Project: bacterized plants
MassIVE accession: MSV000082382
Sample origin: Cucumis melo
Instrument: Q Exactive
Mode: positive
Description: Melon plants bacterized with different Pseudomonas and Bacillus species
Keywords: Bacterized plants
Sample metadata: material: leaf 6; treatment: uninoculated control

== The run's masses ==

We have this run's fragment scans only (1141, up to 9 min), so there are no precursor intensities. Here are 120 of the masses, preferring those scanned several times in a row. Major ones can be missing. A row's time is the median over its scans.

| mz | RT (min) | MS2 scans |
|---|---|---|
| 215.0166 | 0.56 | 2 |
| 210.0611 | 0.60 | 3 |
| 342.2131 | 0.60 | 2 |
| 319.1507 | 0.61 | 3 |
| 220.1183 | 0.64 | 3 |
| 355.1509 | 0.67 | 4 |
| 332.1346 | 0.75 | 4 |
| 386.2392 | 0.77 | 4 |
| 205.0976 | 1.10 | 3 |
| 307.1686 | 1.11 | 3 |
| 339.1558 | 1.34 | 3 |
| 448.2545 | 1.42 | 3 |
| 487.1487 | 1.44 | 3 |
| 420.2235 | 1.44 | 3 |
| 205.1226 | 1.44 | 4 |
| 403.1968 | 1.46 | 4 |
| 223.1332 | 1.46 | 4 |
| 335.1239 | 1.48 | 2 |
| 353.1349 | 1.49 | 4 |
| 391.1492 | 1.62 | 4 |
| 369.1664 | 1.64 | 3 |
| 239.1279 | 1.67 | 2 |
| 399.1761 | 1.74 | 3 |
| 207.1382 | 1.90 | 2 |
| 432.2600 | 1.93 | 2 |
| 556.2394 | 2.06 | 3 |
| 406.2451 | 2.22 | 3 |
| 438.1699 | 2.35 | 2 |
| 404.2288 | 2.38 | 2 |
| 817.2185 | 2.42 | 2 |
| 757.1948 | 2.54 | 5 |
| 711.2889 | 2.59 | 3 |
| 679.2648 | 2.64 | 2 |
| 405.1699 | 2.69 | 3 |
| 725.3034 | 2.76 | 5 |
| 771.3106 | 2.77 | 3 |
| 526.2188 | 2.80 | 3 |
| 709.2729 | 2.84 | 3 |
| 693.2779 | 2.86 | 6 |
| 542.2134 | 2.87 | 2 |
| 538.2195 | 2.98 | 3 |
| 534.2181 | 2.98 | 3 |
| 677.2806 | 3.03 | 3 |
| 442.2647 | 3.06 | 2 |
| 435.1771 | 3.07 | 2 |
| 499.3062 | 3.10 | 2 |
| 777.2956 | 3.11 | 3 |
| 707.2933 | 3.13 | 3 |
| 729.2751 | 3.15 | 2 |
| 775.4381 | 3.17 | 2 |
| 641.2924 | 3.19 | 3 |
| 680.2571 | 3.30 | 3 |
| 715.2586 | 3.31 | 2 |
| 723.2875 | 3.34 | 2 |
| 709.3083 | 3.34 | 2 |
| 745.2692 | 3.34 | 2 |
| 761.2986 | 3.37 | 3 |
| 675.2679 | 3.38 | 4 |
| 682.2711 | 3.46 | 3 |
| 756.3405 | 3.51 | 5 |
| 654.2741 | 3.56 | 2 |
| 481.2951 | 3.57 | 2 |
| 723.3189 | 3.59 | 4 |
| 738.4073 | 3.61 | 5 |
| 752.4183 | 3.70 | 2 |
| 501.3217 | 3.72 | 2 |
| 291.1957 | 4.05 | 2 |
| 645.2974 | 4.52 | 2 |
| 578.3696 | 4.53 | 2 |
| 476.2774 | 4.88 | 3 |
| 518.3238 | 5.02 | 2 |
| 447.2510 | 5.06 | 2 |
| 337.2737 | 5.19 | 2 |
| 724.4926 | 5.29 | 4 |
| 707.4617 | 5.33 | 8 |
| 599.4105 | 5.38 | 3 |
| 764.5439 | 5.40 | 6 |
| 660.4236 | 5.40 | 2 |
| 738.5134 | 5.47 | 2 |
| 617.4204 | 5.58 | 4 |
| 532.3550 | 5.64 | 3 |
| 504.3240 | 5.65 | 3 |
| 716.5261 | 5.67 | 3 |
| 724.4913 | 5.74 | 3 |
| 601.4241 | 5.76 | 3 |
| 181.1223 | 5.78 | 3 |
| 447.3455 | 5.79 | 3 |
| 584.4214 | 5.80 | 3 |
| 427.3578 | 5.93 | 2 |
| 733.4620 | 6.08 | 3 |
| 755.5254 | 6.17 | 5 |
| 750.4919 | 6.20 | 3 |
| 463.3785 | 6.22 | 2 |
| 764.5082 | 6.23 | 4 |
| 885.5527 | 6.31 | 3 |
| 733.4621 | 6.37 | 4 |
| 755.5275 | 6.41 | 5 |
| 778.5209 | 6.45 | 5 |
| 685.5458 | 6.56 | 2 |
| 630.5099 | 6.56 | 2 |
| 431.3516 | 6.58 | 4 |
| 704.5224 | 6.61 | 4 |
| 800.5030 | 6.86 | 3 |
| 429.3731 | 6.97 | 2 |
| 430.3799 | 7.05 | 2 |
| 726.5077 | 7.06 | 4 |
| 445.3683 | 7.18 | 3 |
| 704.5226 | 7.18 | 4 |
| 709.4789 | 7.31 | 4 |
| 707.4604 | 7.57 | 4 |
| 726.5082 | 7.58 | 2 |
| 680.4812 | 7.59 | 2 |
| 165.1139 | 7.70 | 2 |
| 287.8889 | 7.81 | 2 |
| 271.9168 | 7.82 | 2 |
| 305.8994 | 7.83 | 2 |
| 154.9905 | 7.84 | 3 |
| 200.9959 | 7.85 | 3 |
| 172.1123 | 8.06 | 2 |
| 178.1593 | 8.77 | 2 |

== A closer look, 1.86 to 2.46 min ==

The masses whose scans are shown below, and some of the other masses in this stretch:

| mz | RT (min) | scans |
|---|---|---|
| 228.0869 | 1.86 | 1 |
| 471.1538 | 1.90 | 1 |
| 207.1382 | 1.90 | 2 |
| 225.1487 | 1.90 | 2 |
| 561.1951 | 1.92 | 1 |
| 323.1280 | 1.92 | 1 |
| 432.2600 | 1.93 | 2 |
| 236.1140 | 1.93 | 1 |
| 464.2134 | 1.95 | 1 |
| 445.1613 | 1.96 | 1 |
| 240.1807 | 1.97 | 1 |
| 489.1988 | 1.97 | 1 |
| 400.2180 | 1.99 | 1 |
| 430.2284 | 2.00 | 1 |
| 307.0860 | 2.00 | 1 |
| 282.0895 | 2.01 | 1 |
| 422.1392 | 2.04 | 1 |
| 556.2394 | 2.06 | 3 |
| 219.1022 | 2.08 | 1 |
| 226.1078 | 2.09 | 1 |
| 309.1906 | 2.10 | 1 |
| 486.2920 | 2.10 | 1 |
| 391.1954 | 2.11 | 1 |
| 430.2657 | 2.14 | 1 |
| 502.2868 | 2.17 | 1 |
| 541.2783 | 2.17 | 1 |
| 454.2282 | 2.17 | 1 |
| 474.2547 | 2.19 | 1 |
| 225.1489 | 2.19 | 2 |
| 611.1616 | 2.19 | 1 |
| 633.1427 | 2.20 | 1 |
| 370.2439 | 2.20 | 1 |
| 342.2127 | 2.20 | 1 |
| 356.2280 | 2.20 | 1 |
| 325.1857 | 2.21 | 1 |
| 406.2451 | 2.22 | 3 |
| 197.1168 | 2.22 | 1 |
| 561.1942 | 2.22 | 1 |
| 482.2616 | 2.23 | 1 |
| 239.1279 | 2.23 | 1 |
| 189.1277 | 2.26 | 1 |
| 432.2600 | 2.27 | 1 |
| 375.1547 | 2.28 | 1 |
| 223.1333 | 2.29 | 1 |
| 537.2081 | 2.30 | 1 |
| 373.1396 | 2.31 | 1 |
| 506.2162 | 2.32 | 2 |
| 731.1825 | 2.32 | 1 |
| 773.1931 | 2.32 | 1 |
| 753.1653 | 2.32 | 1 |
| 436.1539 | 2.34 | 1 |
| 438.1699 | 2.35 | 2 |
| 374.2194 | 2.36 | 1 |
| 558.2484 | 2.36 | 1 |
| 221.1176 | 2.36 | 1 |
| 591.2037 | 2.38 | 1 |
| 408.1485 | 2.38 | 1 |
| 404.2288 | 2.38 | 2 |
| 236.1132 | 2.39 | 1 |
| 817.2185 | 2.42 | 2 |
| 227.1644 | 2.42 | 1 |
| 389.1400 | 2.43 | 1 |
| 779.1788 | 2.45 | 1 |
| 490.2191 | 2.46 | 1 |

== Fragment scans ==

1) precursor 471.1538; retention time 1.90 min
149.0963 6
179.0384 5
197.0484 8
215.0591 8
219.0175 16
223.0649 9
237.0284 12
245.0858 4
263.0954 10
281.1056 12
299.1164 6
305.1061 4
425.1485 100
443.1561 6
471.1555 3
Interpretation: Neutral losses: CH2O2 to 425.1485. Small ions: 149.0963 C10H13O+.

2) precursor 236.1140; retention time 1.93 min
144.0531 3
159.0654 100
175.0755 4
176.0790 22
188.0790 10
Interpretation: Tentatively triacetin, CC(=O)OCC(COC(C)=O)OC(C)=O (C9H14O6, [M+NH4]+). This scan alone may not settle the call. Estimated probability 0.50.
Peak assignments: 159.0654 = C7H11O4+ loss of C2H7NO2
Possible structures for C9H14O6 [M+NH4]+ (probability): triacetin, CC(=O)OCC(COC(C)=O)OC(C)=O: 0.50; not listed: 0.50

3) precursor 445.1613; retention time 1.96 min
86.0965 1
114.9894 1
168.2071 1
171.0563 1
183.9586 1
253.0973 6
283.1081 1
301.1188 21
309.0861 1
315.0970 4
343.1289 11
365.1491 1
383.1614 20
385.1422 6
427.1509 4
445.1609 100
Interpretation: Likely metal adduct ion. Estimated probability 0.72.

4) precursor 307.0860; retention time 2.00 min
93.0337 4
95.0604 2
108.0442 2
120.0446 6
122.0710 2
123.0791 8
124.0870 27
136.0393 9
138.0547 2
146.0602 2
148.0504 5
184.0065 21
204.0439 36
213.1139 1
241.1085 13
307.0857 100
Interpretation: [M+H]+ of C13H14N4O3S, probably Cc1cc(C)nc(NS(=O)(=O)c2ccc(NC=O)cc2)n1. Estimated probability 0.73. Class: Benzene and substituted derivatives.
Peak assignments: 93.0337 = C6H5O+; 95.0604 = C5H7N2+; 108.0442 = C6H6NO+; 120.0446 = C7H6NO+ from *c1ccc(NC=O)cc1; 122.0710 = C6H8N3+ from *Nc1nc(C)cc(C)n1; 123.0791 = C6H9N3+•; 124.0870 = C6H10N3+ from *Nc1nc(C)cc(C)n1; 136.0393 = C7H6NO2+; 138.0547 = C7H8NO2+; 146.0602 = C9H8NO+; 148.0504 = C7H6N3O+; 184.0065 = C7H6NO3S+ from *S(=O)(=O)c1ccc(NC=O)cc1; 204.0439 = C6H10N3O3S+; 241.1085 = C13H13N4O+ loss of H2O2S; 307.0857 = precursor
Possible structures for C13H14N4O3S [M+H]+ (probability): Cc1cc(C)nc(NS(=O)(=O)c2ccc(NC=O)cc2)n1: 0.73; not listed: 0.27

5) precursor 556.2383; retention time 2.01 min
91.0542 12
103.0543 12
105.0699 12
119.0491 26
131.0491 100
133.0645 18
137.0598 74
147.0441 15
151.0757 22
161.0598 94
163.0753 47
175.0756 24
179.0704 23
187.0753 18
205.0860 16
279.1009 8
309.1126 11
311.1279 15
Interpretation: Tentatively COc1cc(C(OC2OC(CO)C(O)C(O)C2O)C(CO)Oc2ccc(C=CCO)cc2OC)ccc1O or a related isomer (C26H34O12, [M+NH4]+). Estimated probability 0.53.
Peak assignments: 91.0542 = C7H7+; 103.0543 = C8H7+; 105.0699 = C8H9+; 119.0491 = C8H7O+; 131.0491 = C9H7O+; 133.0645 = C9H9O+; 137.0598 = C8H9O2+; 147.0441 = C9H7O2+; 151.0757 = C9H11O2+; 161.0598 = C10H9O2+; 163.0753 = C10H11O2+; 175.0756 = C11H11O2+; 179.0704 = C10H11O3+; 187.0753 = C12H11O2+; 205.0860 = C12H13O3+; 279.1009 = C18H15O3+

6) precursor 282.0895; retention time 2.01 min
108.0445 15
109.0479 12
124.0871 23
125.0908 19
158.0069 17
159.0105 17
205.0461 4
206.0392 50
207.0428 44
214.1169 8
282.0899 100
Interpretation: Small ions: 124.0871 C6H10N3+, 108.0445 C6H6NO+.

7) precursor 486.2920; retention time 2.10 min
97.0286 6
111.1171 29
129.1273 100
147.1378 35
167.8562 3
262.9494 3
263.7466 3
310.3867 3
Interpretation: C21H44NO11+; most likely C21H40O11 as [M+NH4]+. No structure assigned. Estimated probability 0.88.
Peak assignments: 97.0286 = C5H5O2+; 111.1171 = C8H15+; 129.1273 = C8H17O+; 147.1378 = C8H19O2+

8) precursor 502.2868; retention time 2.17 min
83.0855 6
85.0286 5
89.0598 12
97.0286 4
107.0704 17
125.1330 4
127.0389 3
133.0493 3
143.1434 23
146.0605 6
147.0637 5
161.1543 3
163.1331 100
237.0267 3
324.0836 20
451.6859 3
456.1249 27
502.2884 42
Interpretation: Small ions: 163.1331 C8H19O3+, 143.1434 C9H19O+, 107.0704 C4H11O3+, 89.0598 C4H9O2+, 83.0855 C6H11+. Candidate ion formulas, none certain: C21H44NO12+, score 0.35.

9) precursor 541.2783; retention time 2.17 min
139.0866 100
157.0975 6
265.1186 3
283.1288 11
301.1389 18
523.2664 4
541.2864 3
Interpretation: Small ions: 157.0975 C7H13N2O2+, 139.0866 C7H11N2O+.

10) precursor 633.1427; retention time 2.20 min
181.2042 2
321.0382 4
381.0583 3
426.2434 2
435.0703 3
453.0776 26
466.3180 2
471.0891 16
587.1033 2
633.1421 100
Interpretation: The ion is C27H30NaO16+. Estimated probability 0.96.
Peak assignments: 321.0382 = C16H10NaO6+; 381.0583 = C18H14NaO8+; 435.0703 = C21H16NaO9+; 471.0891 = C21H20NaO11+; 633.1421 = precursor

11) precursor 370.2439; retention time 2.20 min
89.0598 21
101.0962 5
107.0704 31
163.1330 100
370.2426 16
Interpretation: Candidate ion formulas, none certain: C16H36NO8+, score 0.88. Top candidate: [M+NH4]+ of C16H32O8. Assuming C16H36NO8+: peaks explained: 163.1330 C8H19O3+, 107.0704 C4H11O3+, 101.0962 C6H13O+, 89.0598 C4H9O2+.

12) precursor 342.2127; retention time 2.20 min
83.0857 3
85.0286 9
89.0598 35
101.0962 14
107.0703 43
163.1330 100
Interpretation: [M+NH4]+ of C14H28O8; probably CCCCOCCOCCOC1OC(CO)C(O)C(O)C1O or a near isomer. Estimated probability 0.74. Class: Organooxygen compounds.
Peak assignments: 85.0286 = C4H5O2+; 89.0598 = C4H9O2+; 101.0962 = C6H13O+; 107.0703 = C4H11O3+; 163.1330 = C8H19O3+

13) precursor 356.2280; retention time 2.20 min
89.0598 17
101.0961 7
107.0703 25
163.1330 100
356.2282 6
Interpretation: Best ion formula, uncertain: C15H34NO8+. Estimated probability 0.70.
Peak assignments: 89.0598 = C4H9O2+; 101.0961 = C6H13O+; 107.0703 = C4H11O3+; 163.1330 = C8H19O3+; 356.2282 = precursor

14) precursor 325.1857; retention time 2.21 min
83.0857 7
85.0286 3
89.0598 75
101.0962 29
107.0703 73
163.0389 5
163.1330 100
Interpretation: Elutes with scan 12, and the two masses fit one molecule, C14H28O8, as [M+NH4]+ there and [M+H]+ here. [M+H]+ of C14H28O8; probably CCCCOCCOCCOC1OC(CO)C(O)C(O)C1O or a near isomer. Estimated probability 0.72. Class: Organooxygen compounds.
Peak assignments: 83.0857 = C6H11+; 89.0598 = C4H9O2+; 101.0962 = C6H13O+; 107.0703 = C4H11O3+; 163.0389 = C9H7O3+; 163.1330 = C8H19O3+

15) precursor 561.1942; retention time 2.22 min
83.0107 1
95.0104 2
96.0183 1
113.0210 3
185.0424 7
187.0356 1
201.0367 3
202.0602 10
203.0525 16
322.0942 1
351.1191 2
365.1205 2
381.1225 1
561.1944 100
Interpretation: Tentatively COc1cc(C(OC2OC(CO)C(O)C(O)C2O)C(CO)Oc2ccc(C=CCO)cc2OC)ccc1O or a related isomer (C26H34O12, [M+Na]+). Estimated probability 0.53. Class: Organooxygen compounds.
Peak assignments: 83.0107 = C2H4NaO2+; 95.0104 = C3H4NaO2+; 113.0210 = C3H6NaO3+; 185.0424 = C6H10NaO5+; 201.0367 = C6H10NaO6+; 202.0602 = C10H11NaO3+•; 203.0525 = C6H12NaO6+; 365.1205 = C16H22NaO8+; 561.1944 = precursor
Possible structures for C26H34O12 [M+Na]+ (probability): COc1cc(C(OC2OC(CO)C(O)C(O)C2O)C(CO)Oc2ccc(C=CCO)cc2OC)ccc1O: 0.23; COc1ccc(C(OC2OC(CO)C(O)C(O)C2O)C(CO)Oc2ccc(C=CCO)cc2OC)cc1O: 0.10; Citrusin A, COc1cc(C=CCO)ccc1OC(CO)C(O)c1ccc(OC2OC(CO)C(O)C(O)C2O)c(OC)c1: 0.06; COc1cc(C(O)C(COC2OC(CO)C(O)C(O)C2O)Oc2ccc(C=CCO)cc2OC)ccc1O: 0.05; not listed: 0.56

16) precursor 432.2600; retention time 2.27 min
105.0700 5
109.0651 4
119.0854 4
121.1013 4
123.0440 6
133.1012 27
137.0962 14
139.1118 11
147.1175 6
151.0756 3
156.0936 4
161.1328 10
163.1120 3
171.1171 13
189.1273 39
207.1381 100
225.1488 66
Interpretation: Candidate ion formulas, none certain: C21H38NO8+, score 0.85. Top candidate: [M+NH4]+ of C21H34O8. Assuming C21H38NO8+: assigned product ions: 225.1488 C13H21O3+, 207.1381 C13H19O2+, 189.1273 C13H17O+, 171.1171 C13H15+, 161.1328 C12H17+, 147.1175 C11H15+, 139.1118 C9H15O+, 137.0962 C9H13O+, 133.1012 C10H13+, 123.0440 C7H7O2+, 121.1013 C9H13+, 105.0700 C8H9+.

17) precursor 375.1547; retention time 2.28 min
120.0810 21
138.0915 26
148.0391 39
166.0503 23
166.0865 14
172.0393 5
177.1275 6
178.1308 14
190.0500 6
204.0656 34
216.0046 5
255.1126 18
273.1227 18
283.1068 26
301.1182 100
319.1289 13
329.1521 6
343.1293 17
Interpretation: C19H23N2O6+; most likely C19H22N2O6 as [M+H]+. No structure assigned. Estimated probability 0.85.
Peak assignments: 120.0810 = C8H10N+; 138.0915 = C8H12NO+; 148.0391 = C8H6NO2+; 166.0503 = C8H8NO3+; 166.0865 = C9H12NO2+; 172.0393 = C10H6NO2+; 177.1275 = C12H17O+; 190.0500 = C10H8NO3+; 204.0656 = C11H10NO3+; 255.1126 = C15H15N2O2+; 273.1227 = C15H17N2O3+; 283.1068 = C16H15N2O3+ loss of C3H8O3; 301.1182 = C16H17N2O4+ loss of C3H6O2; 319.1289 = C16H19N2O5+ loss of C3H4O; 343.1293 = C18H19N2O5+ loss of CH4O

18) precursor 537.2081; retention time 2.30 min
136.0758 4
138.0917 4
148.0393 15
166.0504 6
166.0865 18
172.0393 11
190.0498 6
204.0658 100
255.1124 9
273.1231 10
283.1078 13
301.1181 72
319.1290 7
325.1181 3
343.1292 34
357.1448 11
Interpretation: C25H33N2O11+; most likely C25H32N2O11 as [M+H]+. No structure assigned. Estimated probability 0.70.
Peak assignments: 148.0393 = C8H6NO2+; 166.0504 = C8H8NO3+; 166.0865 = C9H12NO2+; 172.0393 = C10H6NO2+; 190.0498 = C10H8NO3+; 204.0658 = C11H10NO3+; 255.1124 = C15H15N2O2+; 273.1231 = C15H17N2O3+; 283.1078 = C16H15N2O3+; 301.1181 = C16H17N2O4+; 319.1290 = C16H19N2O5+; 343.1292 = C18H19N2O5+; 357.1448 = C19H21N2O5+

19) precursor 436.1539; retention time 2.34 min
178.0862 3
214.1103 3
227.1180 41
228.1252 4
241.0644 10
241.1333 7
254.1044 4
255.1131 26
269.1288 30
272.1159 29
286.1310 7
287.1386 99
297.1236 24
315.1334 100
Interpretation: Best ion formula, uncertain: C20H26N3O6S+. Estimated probability 0.66.
Peak assignments: 227.1180 = C14H15N2O+; 241.1333 = C15H17N2O+; 255.1131 = C15H15N2O2+; 269.1288 = C16H17N2O2+; 287.1386 = C16H19N2O3+; 297.1236 = C17H17N2O3+; 315.1334 = C17H19N2O4+

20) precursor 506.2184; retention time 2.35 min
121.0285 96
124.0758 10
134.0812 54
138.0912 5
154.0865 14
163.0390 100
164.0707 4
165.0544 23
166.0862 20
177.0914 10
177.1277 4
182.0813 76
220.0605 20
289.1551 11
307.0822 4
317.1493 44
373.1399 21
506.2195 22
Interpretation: Small ions: 154.0865 C8H12NO2+, 138.0912 C8H12NO+, 134.0812 C5H12NO3+, 124.0758 C7H10NO+.

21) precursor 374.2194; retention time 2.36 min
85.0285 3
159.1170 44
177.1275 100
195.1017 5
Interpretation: Best ion formula, uncertain: C18H32NO7+. Estimated probability 0.66.
Peak assignments: 159.1170 = C12H15+; 177.1275 = C12H17O+; 195.1017 = C11H15O3+

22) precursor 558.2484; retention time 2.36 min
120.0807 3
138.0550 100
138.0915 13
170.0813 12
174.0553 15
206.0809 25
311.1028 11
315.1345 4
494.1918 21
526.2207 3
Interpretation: Small ions: 170.0813 C8H12NO3+, 138.0915 C8H12NO+, 138.0550 C7H8NO2+.

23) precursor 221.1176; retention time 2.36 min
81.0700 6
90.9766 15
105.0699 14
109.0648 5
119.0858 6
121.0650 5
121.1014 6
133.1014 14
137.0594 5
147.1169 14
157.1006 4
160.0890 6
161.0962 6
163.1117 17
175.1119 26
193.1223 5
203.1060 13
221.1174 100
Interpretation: C13H17O3+; most likely C13H16O3 as [M+H]+. No structure assigned. Estimated probability 0.72.
Peak assignments: 81.0700 = C6H9+; 105.0699 = C8H9+; 109.0648 = C7H9O+; 119.0858 = C9H11+; 121.0650 = C8H9O+; 121.1014 = C9H13+; 133.1014 = C10H13+ loss of C3H4O3; 137.0594 = C8H9O2+ loss of C5H8O; 147.1169 = C11H15+ loss of C2H2O3; 157.1006 = C12H13+ loss of CH2O2 + H2O; 160.0890 = C11H12O+•; 161.0962 = C11H13O+ loss of C2H4O2; 163.1117 = C11H15O+ loss of C2H2O2; 175.1119 = C12H15O+ loss of CH2O2; 193.1223 = C12H17O2+ loss of CO; 203.1060 = C13H15O2+ loss of H2O; 221.1174 = precursor

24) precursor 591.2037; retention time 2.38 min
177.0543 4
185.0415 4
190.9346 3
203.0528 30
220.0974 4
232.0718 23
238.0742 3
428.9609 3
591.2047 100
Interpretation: C27H36NaO13+; most likely C27H36O13 as [M+Na]+. No structure assigned. This scan alone may not settle the call. Estimated probability 0.87.
Peak assignments: 177.0543 = C10H9O3+; 185.0415 = C6H10NaO5+; 203.0528 = C6H12NaO6+; 591.2047 = precursor
Possible structures for C27H36O13 [M+Na]+ (probability): Guaiacylglycerol beta-sinapyl ether 7-O-glucoside, COc1cc(C(OC2OC(CO)C(O)C(O)C2O)C(CO)Oc2c(OC)cc(C=CCO)cc2OC)ccc1O: 0.37; COc1cc(C=CCO)ccc1OC(CO)C(OC1OC(CO)C(O)C(O)C1O)c1cc(OC)c(O)c(OC)c1: 0.11; Citrusin B, COc1cc(C(O)C(CO)Oc2c(OC)cc(C=CCO)cc2OC)ccc1OC1OC(CO)C(O)C(O)C1O: 0.05; not listed: 0.47

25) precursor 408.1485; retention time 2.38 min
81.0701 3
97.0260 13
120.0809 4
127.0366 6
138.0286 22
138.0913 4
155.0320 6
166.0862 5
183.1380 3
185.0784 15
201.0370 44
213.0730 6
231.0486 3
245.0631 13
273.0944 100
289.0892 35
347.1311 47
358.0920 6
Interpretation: Candidate ion formulas, none certain: C14H27NNaO11+, score 0.29.

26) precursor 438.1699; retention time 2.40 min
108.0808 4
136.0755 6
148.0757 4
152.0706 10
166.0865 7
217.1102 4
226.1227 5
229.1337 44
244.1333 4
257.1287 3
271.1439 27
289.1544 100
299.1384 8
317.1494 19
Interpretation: Candidate ion formulas, none certain: C20H28N3O6S+, score 0.77. Top candidate: [M+H]+ of C20H27N3O6S. Assuming C20H28N3O6S+: peaks explained: 317.1494 C17H21N2O4+, 299.1384 C17H19N2O3+, 289.1544 C16H21N2O3+, 271.1439 C16H19N2O2+, 229.1337 C14H17N2O+, 166.0865 C9H12NO2+, 152.0706 C8H10NO2+, 148.0757 C9H10NO+, 136.0755 C8H10NO+, 108.0808 C7H10N+.

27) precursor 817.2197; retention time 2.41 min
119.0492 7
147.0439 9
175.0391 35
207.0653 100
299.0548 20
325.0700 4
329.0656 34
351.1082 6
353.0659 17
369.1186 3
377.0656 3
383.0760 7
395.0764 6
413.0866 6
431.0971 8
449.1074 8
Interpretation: Tentatively 7-O-(6-sinapoylglucosyl)isoorientin, COc1cc(C=CC(=O)OCC2OC(Oc3cc4oc(-c5ccc(O)c(O)c5)cc(=O)c4c(O)c3C3OC(CO)C(O)C(O)C3O)C(O)C(O)C2O)cc(OC)c1O or a related isomer (C38H40O20, [M+H]+). Estimated probability 0.53. Class: Flavonoids.
Peak assignments: 119.0492 = C8H7O+; 147.0439 = C9H7O2+; 175.0391 = C10H7O3+; 207.0653 = C11H11O4+; 299.0548 = C16H11O6+; 329.0656 = C17H13O7+; 351.1082 = C17H19O8+; 353.0659 = C19H13O7+; 383.0760 = C20H15O8+; 395.0764 = C21H15O8+; 413.0866 = C21H17O9+; 431.0971 = C21H19O10+; 449.1074 = C21H21O11+
Possible structures for C38H40O20 [M+H]+ (probability): 7-O-(6-sinapoylglucosyl)isoorientin, COc1cc(C=CC(=O)OCC2OC(Oc3cc4oc(-c5ccc(O)c(O)c5)cc(=O)c4c(O)c3C3OC(CO)C(O)C(O)C3O)C(O)C(O)C2O)cc(OC)c1O: 0.27; not listed: 0.73

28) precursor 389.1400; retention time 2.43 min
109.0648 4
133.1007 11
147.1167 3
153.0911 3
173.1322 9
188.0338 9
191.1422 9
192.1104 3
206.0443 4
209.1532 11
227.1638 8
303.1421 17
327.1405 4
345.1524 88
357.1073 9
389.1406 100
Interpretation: Small ions: 173.1322 C13H17+, 133.1007 C10H13+.

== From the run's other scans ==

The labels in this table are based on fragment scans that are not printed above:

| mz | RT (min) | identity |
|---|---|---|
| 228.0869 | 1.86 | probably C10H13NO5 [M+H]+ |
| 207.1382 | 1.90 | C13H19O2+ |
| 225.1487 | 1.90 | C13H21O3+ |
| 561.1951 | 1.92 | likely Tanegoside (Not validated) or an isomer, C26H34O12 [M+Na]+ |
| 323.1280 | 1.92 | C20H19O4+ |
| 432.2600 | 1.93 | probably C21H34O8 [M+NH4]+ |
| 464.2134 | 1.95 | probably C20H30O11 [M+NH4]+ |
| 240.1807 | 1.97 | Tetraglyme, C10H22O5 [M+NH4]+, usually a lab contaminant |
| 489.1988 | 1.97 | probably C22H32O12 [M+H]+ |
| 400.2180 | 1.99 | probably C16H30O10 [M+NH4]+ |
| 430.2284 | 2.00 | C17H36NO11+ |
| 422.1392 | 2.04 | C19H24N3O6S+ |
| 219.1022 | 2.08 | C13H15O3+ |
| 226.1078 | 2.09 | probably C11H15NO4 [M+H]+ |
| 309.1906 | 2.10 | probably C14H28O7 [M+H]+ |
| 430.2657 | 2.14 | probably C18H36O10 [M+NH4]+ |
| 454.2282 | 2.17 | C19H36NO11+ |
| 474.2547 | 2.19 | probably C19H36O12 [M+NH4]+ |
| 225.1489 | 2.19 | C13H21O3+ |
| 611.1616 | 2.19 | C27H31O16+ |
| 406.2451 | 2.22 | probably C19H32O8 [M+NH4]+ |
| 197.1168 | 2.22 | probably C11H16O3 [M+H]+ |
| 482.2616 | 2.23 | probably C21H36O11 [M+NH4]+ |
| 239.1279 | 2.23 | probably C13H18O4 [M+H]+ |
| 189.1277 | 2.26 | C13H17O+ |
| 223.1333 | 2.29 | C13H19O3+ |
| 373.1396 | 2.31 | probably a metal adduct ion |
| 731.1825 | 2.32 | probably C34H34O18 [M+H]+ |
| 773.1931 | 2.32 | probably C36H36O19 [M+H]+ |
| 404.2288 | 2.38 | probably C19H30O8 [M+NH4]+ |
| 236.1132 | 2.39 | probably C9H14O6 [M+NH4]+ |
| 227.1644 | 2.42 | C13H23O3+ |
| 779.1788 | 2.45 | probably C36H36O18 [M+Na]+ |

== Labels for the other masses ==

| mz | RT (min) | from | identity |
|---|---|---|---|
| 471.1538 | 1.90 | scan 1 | no label |
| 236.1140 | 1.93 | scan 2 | tentatively triacetin, C9H14O6 [M+NH4]+ |
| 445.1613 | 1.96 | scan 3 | probably a metal adduct ion |
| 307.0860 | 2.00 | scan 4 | likely Cc1cc(C)nc(NS(=O)(=O)c2ccc(NC=O)cc2)n1, C13H14N4O3S [M+H]+ |
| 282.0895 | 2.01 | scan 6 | no label |
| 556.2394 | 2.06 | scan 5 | tentatively COc1cc(C(OC2OC(CO)C(O)C(O)C2O)C(CO)Oc2ccc(C=CCO)cc2OC)ccc1O or an isomer, C26H34O12 [M+NH4]+ |
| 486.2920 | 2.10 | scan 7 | probably C21H40O11 [M+NH4]+ |
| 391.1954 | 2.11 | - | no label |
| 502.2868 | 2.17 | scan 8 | no label |
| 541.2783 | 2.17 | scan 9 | no label |
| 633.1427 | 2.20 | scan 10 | C27H30NaO16+ |
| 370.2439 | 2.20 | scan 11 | no label |
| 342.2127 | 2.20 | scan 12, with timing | probably [M+NH4]+ of the molecule that gives 325.1857 (likely CCCCOCCOCCOC1OC(CO)C(O)C(O)C1O or an isomer), usually a lab contaminant |
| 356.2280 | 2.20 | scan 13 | tentatively C15H34NO8+ |
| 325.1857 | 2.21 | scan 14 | likely CCCCOCCOCCOC1OC(CO)C(O)C(O)C1O or an isomer, C14H28O8 [M+H]+, usually a lab contaminant |
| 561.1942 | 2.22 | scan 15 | tentatively COc1cc(C(OC2OC(CO)C(O)C(O)C2O)C(CO)Oc2ccc(C=CCO)cc2OC)ccc1O or an isomer, C26H34O12 [M+Na]+ |
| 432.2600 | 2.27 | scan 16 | no label |
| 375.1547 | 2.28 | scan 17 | probably C19H22N2O6 [M+H]+ |
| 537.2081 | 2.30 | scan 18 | probably C25H32N2O11 [M+H]+ |
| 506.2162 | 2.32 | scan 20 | no label |
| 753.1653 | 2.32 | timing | probably [M+Na]+ of the molecule that gives 731.1825 (C34H34O18) |
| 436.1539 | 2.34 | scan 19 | tentatively C20H26N3O6S+ |
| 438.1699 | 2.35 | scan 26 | no label |
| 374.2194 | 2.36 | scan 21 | tentatively C18H32NO7+ |
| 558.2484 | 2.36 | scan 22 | no label |
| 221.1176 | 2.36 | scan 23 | probably C13H16O3 [M+H]+ |
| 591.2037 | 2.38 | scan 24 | probably C27H36O13 [M+Na]+ |
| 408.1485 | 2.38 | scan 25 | no label |
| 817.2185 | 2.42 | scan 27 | tentatively 7-O-(6-sinapoylglucosyl)isoorientin or an isomer, C38H40O20 [M+H]+ |
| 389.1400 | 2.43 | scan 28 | no label |
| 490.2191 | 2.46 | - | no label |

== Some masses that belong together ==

- At 2.21 min, 2 masses probably come from one molecule, likely CCCCOCCOCCOC1OC(CO)C(O)C(O)C1O or an isomer (C14H28O8), usually a lab contaminant: 325.1857 [M+H]+ and 342.2127 [M+NH4]+.
- At 2.32 min, 2 masses probably come from one molecule, C34H34O18: 731.1825 [M+H]+ and 753.1653 [M+Na]+.